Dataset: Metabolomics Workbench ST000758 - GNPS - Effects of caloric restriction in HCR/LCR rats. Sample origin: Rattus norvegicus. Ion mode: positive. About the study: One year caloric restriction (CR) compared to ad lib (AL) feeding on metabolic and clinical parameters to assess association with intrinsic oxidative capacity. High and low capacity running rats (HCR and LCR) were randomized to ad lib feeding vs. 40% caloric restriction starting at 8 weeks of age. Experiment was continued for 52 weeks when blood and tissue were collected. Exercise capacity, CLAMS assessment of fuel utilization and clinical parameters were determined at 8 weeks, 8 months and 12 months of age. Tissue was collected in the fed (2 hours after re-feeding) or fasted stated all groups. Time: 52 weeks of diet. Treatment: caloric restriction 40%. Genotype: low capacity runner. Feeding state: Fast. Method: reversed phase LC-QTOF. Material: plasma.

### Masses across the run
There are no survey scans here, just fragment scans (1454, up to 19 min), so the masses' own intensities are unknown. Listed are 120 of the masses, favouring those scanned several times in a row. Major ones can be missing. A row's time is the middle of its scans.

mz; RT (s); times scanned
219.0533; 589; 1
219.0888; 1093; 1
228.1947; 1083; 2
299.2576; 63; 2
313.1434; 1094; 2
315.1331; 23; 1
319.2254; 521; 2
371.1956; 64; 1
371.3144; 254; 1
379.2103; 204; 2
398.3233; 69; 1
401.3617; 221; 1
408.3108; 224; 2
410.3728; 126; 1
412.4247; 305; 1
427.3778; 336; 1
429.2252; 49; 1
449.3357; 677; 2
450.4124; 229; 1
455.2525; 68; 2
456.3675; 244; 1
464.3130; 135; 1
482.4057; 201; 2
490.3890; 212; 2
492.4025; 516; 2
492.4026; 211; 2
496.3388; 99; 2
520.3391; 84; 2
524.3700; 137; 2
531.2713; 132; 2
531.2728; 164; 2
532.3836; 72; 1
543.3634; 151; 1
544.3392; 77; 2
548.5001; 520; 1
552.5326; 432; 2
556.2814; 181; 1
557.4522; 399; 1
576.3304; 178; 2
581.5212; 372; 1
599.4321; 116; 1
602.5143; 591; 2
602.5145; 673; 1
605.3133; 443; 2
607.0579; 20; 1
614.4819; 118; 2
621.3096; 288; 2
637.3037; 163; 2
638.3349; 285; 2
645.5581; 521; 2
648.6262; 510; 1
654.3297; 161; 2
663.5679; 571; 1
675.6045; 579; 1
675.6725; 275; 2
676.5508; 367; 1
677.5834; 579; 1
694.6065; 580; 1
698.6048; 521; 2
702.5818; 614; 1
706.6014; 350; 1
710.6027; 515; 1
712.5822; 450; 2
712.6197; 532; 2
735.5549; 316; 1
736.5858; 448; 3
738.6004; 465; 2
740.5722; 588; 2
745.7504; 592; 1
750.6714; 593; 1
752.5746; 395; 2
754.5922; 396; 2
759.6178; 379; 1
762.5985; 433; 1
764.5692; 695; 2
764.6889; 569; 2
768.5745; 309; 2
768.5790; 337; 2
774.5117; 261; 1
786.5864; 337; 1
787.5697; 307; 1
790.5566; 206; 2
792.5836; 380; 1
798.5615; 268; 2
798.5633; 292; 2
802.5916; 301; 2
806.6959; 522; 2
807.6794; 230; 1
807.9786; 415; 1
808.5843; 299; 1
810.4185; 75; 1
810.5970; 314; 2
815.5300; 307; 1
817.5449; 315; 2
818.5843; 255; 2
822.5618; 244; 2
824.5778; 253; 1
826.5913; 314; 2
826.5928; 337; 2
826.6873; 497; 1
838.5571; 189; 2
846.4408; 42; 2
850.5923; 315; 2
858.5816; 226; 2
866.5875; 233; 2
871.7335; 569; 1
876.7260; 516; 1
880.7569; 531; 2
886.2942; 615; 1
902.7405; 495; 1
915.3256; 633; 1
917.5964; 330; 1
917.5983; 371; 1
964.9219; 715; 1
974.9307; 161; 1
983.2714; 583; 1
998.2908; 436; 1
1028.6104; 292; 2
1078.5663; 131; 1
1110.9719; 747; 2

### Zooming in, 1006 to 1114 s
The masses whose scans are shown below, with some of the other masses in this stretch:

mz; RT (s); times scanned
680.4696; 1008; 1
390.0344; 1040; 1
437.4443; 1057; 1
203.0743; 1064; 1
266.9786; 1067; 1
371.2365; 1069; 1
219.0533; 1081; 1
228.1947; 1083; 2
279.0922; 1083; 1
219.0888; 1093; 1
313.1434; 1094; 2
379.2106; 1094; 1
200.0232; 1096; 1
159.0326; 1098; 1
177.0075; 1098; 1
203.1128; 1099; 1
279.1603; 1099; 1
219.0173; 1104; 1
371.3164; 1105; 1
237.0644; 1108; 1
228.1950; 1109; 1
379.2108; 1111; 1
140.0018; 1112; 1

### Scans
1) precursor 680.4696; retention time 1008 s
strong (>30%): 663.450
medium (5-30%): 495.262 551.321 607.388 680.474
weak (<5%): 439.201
Likely Tris(2,4-di-tert-butylphenyl)phosphate, CC(C)(C)c1ccc(OP(=O)(Oc2ccc(C(C)(C)C)cc2C(C)(C)C)Oc2ccc(C(C)(C)C)cc2C(C)(C)C)c(C(C)(C)C)c1 or a close isomer (C42H63O4P, [M+NH4]+). Confidence 0.78. Likely class: Organic phosphoric acids and derivatives.
Candidates for C42H63O4P [M+NH4]+, with the chance of each: Tris(2,4-di-tert-butylphenyl)phosphate, CC(C)(C)c1ccc(OP(=O)(Oc2ccc(C(C)(C)C)cc2C(C)(C)C)Oc2ccc(C(C)(C)C)cc2C(C)(C)C)c(C(C)(C)C)c1 0.36; tris(3,5-ditert-butylphenyl) phosphate, CC(C)(C)c1cc(OP(=O)(Oc2cc(C(C)(C)C)cc(C(C)(C)C)c2)Oc2cc(C(C)(C)C)cc(C(C)(C)C)c2)cc(C(C)(C)C)c1 0.04; other 0.60

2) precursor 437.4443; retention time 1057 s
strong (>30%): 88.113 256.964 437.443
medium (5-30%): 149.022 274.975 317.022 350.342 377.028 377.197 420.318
Fragments with one fitting formula: 88.113 C5H14N+. Formula: undetermined. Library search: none.

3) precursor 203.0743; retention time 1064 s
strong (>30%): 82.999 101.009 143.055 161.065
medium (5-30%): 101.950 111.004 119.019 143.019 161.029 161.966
Neutral losses: C2H2O to 161.065, C2H4O2 to 143.055. Formula: undetermined. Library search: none.

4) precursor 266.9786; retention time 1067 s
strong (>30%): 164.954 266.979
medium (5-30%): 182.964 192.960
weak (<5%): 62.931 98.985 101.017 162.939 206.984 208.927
Likely inorganic or metal-containing ion. Confidence 0.80.

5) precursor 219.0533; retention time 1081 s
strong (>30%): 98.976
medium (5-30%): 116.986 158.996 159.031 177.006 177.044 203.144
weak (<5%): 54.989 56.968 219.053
Likely metal adduct ion. Confidence 0.60.

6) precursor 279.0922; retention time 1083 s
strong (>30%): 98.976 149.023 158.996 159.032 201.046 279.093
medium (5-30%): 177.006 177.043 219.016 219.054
Neutral losses: C6H6 to 201.046. The ion is C18H16OP+. Much of the strong signal is not assigned to this ion.

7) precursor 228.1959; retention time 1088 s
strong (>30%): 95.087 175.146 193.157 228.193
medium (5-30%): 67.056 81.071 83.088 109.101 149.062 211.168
Fragments with one fitting formula: 95.087 C7H11+, 81.071 C6H9+. Formula: undetermined. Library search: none.

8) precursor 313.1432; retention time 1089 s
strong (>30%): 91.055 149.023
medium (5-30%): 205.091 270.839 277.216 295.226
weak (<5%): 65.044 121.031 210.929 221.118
Likely Benzyl butyl phthalate, CCCCOC(=O)c1ccccc1C(=O)OCc1ccccc1 or a close isomer (C19H20O4, [M+H]+). This scan alone may not settle the call. Confidence 0.76.

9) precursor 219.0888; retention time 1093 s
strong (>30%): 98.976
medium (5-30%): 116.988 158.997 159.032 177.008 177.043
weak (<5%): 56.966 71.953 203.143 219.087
Likely metal adduct ion. Confidence 0.71.

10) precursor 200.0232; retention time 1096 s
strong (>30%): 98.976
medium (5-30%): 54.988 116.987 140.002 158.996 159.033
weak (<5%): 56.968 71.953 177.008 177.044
Likely calcium adduct ion: CaC6H10NO4+. Confidence 0.80.

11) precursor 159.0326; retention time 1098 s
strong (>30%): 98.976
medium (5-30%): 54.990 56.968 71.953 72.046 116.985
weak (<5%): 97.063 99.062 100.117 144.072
Likely inorganic or metal-containing ion. Confidence 0.80.

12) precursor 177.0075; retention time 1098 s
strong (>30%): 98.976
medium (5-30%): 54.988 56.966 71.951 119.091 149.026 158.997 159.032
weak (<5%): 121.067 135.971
Likely metal adduct ion. Confidence 0.59.

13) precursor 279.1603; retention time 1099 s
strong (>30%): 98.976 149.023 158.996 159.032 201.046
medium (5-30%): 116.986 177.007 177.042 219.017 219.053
Likely calcium adduct ion: CaC13H28O2Na+. Confidence 0.75.

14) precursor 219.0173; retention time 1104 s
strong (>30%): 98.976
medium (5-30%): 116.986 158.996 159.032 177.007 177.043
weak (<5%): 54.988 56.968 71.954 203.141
Likely metal adduct ion. Confidence 0.66.

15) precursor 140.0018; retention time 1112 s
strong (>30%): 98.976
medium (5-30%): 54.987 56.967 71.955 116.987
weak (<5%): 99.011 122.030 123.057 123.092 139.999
Likely inorganic or metal-containing ion. Confidence 0.80.

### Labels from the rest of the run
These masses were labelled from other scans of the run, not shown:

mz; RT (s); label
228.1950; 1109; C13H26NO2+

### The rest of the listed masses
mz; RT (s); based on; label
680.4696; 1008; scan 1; likely Tris(2,4-di-tert-butylphenyl)phosphate or an isomer, C42H63O4P [M+NH4]+, usually a lab contaminant
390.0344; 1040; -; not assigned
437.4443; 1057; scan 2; not assigned
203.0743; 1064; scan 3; not assigned
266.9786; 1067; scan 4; probably an inorganic or metal-containing ion
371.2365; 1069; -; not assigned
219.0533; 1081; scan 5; probably a metal adduct ion
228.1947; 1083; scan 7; not assigned
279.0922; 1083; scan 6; probably C18H16OP+ (the spectrum may be mixed)
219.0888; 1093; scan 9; probably a metal adduct ion
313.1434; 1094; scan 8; likely Benzyl butyl phthalate or an isomer, C19H20O4 [M+H]+, usually a lab contaminant
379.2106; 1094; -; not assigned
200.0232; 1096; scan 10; probably a calcium adduct ion
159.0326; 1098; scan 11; probably an inorganic or metal-containing ion
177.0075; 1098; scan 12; probably a metal adduct ion
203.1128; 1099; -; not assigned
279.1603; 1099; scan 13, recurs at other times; probably a calcium adduct ion (perhaps background, or a peak's tail)
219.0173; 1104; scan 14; probably a metal adduct ion
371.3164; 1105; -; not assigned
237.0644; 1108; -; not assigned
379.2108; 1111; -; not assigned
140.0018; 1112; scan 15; probably an inorganic or metal-containing ion